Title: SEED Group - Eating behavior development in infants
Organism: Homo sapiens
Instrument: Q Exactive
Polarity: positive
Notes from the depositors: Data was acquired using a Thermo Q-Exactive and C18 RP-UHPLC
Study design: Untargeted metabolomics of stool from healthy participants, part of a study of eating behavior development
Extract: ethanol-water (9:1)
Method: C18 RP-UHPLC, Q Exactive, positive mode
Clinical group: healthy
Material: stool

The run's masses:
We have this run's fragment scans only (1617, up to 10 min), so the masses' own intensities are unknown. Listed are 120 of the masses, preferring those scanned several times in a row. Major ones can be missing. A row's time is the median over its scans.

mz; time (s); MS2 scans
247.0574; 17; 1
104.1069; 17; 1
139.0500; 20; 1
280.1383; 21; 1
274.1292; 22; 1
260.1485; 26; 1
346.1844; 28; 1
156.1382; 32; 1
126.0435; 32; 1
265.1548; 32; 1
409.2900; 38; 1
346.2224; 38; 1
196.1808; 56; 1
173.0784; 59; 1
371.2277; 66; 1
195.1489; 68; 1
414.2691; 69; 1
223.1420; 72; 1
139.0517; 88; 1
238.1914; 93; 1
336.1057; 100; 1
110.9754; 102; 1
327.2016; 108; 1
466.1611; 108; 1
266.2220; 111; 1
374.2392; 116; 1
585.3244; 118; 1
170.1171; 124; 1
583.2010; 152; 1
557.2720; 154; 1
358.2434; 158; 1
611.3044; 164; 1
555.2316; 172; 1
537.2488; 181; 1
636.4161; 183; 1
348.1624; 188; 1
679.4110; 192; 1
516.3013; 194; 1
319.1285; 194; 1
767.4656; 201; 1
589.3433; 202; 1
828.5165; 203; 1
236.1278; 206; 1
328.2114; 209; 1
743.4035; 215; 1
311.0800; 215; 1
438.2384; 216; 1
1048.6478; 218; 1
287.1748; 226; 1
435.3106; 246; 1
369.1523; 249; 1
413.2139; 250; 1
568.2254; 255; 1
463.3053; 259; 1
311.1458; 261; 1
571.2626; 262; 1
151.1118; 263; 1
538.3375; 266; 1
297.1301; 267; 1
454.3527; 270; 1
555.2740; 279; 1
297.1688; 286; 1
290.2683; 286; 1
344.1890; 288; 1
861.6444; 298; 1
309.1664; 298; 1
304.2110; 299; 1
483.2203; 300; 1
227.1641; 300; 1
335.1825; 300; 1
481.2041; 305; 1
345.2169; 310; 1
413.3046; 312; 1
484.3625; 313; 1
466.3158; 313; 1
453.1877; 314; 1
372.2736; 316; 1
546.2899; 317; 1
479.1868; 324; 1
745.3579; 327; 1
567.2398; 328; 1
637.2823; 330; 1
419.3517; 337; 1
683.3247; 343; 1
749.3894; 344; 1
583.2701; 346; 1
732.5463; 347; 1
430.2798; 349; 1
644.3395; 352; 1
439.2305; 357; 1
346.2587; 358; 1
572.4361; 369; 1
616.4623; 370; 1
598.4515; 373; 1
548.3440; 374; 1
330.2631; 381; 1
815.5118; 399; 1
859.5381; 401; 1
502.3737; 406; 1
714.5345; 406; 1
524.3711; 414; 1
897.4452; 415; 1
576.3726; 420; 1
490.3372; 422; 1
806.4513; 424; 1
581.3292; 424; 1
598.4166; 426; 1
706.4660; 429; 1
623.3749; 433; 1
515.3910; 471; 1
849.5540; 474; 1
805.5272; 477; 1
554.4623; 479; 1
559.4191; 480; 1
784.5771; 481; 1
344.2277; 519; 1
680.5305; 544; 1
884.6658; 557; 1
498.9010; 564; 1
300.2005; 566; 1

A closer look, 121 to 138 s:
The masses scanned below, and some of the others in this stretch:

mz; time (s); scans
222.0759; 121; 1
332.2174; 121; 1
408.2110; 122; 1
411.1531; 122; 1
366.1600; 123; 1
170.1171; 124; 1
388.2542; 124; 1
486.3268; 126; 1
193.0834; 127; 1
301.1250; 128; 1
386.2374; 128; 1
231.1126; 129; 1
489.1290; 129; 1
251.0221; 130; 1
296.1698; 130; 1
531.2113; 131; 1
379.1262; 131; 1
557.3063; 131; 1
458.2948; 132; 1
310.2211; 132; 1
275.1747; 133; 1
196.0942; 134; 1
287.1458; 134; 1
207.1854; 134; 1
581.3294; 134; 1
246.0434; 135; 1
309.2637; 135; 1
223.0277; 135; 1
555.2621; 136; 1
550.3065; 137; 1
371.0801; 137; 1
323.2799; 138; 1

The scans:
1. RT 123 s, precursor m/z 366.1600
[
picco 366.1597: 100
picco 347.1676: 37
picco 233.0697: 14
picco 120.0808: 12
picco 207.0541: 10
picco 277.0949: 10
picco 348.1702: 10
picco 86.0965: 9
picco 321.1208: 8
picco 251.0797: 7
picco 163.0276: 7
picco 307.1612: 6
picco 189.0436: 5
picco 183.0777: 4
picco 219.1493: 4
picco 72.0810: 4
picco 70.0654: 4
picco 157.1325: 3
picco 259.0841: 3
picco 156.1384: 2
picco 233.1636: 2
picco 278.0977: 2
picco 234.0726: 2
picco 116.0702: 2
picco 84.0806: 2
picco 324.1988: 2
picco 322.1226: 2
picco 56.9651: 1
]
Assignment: Small ions: 156.1384 C9H18NO+, 120.0808 C8H10N+, 86.0965 C5H12N+, 72.0810 C4H10N+, 70.0654 C4H8N+.

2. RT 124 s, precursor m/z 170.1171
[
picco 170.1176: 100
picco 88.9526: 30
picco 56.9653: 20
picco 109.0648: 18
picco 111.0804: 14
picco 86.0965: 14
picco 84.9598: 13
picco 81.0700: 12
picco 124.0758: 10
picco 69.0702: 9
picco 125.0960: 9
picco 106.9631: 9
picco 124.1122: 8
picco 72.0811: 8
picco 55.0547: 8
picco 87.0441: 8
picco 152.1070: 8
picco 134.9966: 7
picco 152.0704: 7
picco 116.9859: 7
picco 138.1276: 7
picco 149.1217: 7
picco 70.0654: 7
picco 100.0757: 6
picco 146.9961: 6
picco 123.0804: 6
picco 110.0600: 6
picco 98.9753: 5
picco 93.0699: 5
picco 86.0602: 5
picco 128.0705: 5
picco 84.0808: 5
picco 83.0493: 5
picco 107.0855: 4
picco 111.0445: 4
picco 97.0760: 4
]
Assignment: Mass differences fit H2O to 152.1070, CH3NO to 125.0960, CH2O2 to 124.1122, C2H6O to 124.0758. Tentative composition C9H16NO2+. Estimated probability 0.81.

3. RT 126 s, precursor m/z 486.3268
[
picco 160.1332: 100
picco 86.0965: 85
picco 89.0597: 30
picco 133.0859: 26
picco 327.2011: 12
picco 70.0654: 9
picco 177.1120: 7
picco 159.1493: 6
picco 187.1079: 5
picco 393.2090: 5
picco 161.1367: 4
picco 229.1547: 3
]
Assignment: Tentative composition C22H48NO10+. Another ion of the same compound would help confirm this. Estimated probability 0.72.

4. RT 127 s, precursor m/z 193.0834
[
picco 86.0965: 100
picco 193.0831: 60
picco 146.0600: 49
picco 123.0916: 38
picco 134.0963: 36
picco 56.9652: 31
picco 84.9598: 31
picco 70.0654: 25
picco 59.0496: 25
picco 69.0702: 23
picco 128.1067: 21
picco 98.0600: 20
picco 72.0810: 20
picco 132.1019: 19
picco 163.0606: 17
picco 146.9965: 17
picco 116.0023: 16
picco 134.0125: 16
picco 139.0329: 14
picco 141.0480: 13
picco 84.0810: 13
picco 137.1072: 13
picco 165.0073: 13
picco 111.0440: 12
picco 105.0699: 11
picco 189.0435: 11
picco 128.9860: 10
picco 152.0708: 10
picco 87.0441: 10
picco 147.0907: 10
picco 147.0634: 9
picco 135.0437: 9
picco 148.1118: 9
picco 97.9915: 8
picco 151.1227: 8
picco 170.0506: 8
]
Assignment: Small ions: 123.0916 C7H11N2+, 86.0965 C5H12N+, 70.0654 C4H8N+, 69.0702 C5H9+, 59.0496 C3H7O+.

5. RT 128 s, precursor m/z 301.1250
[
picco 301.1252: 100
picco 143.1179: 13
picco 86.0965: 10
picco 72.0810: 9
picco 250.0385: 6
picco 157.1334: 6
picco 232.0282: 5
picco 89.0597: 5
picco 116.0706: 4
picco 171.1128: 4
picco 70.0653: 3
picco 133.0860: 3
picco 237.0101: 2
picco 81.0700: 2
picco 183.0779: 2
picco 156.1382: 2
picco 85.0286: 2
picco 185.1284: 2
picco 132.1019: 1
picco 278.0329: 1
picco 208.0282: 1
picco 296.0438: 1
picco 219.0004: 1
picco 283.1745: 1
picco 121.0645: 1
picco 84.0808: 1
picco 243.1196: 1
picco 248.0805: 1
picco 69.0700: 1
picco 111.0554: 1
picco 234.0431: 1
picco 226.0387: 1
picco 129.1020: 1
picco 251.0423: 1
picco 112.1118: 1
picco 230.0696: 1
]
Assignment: Small ions: 89.0597 C4H9O2+, 86.0965 C5H12N+, 81.0700 C6H9+, 72.0810 C4H10N+, 70.0653 C4H8N+.

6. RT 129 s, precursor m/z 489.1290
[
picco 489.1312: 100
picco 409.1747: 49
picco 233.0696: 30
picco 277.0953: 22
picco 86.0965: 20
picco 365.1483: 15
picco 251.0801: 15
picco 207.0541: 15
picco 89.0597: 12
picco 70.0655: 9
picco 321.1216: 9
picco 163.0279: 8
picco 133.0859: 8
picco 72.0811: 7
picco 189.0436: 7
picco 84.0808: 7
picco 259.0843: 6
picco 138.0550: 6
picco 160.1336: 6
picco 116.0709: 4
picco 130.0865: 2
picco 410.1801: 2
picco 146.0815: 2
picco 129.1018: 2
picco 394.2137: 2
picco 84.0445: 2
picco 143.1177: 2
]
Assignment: Small ions: 89.0597 C4H9O2+, 86.0965 C5H12N+, 84.0808 C5H10N+, 72.0811 C4H10N+, 70.0655 C4H8N+.

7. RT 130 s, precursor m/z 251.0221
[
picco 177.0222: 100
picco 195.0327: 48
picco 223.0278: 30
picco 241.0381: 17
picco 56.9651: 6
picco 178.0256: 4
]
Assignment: Likely calcium adduct ion: CaC10H11O5+. Estimated probability 0.95.

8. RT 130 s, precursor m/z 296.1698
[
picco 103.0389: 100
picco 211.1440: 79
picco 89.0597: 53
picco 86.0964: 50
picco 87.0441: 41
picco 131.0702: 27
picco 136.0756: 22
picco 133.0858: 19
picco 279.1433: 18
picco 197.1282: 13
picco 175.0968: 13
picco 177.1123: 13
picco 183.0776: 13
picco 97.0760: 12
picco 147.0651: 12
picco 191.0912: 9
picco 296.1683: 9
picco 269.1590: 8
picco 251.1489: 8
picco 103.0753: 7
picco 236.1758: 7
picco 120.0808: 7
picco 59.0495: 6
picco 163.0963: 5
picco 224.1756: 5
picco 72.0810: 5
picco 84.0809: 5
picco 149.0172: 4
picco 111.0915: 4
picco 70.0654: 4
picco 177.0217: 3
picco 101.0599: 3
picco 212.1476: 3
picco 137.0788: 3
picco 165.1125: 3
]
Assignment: Mass differences fit NH3 to 279.1433. Tentative composition C12H26NO7+. Estimated probability 0.75.

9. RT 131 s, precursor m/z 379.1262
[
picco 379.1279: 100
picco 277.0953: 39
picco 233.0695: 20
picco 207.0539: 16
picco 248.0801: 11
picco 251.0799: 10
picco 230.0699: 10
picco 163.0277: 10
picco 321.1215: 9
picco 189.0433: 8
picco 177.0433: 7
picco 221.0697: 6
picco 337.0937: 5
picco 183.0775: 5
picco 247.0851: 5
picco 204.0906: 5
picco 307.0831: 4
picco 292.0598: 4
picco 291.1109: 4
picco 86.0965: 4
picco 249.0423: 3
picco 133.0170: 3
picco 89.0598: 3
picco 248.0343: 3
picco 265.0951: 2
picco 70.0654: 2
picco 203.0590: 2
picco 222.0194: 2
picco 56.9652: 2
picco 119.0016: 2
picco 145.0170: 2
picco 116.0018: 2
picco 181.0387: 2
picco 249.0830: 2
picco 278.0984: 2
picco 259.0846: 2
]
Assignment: Likely metal adduct ion. Estimated probability 0.53.

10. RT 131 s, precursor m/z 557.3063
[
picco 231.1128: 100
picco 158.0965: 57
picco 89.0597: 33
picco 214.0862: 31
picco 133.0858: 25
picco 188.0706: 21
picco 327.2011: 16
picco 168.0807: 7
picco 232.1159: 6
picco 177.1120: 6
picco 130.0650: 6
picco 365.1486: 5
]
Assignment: Small ions: 158.0965 C11H12N+, 130.0650 C9H8N+, 89.0597 C4H9O2+. Tentative formulas, best first: C27H45N2O10+, score 0.56.

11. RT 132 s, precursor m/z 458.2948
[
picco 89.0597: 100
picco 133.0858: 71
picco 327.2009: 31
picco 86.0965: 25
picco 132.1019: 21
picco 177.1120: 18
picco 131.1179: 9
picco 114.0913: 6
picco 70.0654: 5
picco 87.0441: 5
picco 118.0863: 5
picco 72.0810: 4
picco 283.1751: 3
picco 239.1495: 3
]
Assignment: Tentative composition C20H44NO10+. Estimated probability 0.65.

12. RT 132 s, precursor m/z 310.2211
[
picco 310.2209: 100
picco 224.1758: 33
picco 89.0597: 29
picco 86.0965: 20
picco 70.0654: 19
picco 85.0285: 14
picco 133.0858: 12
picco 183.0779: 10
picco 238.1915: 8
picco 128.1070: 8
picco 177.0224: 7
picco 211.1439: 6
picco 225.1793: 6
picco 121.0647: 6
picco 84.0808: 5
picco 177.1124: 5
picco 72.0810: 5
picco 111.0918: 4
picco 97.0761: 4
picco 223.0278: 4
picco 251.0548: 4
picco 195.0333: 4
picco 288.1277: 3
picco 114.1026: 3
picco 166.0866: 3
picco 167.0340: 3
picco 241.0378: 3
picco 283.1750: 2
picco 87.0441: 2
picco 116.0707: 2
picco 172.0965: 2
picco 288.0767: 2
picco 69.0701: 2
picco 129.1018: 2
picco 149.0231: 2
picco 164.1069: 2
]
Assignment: Tentative composition C14H32NO6+. This scan alone may not settle the call. Estimated probability 0.68.

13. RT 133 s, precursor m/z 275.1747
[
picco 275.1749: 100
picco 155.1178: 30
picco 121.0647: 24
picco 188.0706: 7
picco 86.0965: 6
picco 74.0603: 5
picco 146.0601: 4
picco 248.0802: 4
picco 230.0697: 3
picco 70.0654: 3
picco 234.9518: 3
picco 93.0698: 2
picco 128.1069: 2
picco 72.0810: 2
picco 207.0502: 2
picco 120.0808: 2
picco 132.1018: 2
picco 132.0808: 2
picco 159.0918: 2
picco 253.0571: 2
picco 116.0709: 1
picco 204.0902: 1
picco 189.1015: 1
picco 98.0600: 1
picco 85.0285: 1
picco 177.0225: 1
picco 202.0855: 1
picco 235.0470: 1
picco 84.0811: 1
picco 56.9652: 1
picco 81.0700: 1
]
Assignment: Tentative composition C16H23N2O2+. Estimated probability 0.51.

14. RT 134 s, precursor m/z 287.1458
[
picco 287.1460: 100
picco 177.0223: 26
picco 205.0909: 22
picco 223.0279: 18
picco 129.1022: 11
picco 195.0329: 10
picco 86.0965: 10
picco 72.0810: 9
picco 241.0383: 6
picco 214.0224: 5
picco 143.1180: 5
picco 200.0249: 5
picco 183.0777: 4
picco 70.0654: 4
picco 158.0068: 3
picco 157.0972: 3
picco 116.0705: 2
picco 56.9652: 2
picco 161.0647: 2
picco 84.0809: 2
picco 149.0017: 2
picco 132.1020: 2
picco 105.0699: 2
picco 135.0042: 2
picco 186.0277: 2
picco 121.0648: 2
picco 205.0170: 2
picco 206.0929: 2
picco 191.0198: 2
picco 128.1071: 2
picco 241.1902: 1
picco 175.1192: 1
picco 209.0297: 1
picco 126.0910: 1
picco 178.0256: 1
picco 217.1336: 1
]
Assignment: Small ions: 116.0705 C5H10NO2+, 86.0965 C5H12N+, 84.0809 C5H10N+, 72.0810 C4H10N+, 70.0654 C4H8N+.

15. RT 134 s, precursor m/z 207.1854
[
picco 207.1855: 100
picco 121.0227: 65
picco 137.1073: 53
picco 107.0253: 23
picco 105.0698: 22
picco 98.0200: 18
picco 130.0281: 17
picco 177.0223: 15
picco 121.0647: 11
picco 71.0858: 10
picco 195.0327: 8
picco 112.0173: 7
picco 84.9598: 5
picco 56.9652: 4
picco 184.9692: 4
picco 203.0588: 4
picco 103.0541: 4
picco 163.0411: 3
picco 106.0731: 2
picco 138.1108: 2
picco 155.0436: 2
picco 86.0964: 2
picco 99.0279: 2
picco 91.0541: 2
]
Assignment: Tentative composition C13H23N2+.

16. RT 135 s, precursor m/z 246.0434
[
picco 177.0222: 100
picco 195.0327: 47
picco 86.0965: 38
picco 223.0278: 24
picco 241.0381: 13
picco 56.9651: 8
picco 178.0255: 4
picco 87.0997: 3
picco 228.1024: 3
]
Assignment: Likely calcium adduct ion: CaC11H12NO3+. Estimated probability 0.63.

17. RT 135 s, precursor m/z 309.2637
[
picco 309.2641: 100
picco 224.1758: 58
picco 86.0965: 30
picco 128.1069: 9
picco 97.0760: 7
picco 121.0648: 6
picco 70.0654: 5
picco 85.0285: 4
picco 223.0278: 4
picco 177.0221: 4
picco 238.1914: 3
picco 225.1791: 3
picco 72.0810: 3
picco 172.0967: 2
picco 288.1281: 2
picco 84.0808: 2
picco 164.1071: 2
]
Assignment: Small ions: 128.1069 C7H14NO+, 97.0760 C5H9N2+, 86.0965 C5H12N+, 85.0285 C4H5O2+, 70.0654 C4H8N+.

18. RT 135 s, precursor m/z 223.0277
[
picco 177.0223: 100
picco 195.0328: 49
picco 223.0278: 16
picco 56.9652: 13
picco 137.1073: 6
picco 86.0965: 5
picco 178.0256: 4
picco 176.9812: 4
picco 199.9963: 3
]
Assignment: Likely calcium adduct ion: CaC9H11O4+. Estimated probability 0.56.

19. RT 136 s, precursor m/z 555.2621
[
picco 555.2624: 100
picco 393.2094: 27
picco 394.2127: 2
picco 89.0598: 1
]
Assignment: Mass differences fit C6H10O5 to 393.2094. C22H44NaO14+; most likely C22H44O14 as [M+Na]+. No structure assigned. Estimated probability 0.78.
Possible structures for C22H44O14 [M+Na]+ (probability):
OCCOCCOCCOCCOCCOCCOCCOCCOC1OC(CO)C(O)C(O)C1O (in silico), p=18%
not listed, p=82%

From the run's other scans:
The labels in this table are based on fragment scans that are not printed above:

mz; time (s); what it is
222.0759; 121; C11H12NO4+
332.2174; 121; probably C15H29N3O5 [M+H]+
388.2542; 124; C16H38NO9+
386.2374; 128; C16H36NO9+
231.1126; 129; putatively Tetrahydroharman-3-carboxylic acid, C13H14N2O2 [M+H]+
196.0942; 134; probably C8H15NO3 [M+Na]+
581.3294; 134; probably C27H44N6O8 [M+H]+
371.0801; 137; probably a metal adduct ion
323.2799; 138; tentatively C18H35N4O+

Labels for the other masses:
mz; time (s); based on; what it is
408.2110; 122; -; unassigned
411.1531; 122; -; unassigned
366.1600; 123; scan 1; unassigned
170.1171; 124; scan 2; tentatively C9H16NO2+
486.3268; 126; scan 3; tentatively C22H48NO10+
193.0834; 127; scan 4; unassigned
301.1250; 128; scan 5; unassigned
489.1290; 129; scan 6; unassigned
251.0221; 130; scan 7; probably a calcium adduct ion
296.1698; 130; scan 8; tentatively C12H26NO7+
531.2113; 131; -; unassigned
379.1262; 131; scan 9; probably a metal adduct ion
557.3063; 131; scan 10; unassigned
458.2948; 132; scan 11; tentatively C20H44NO10+
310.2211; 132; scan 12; tentatively C14H32NO6+
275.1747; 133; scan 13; tentatively C16H23N2O2+
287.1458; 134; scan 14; unassigned
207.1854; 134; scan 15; tentatively C13H23N2+
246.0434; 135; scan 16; probably a calcium adduct ion
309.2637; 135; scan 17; unassigned
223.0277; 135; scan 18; probably a calcium adduct ion
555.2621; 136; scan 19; probably C22H44O14 [M+Na]+
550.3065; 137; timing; probably [M+NH4]+ of the molecule that gives 555.2621 (C22H44O14)

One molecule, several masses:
- At 136 s, 2 masses probably come from one molecule, C22H44O14: 555.2621 [M+Na]+ and 550.3065 [M+NH4]+.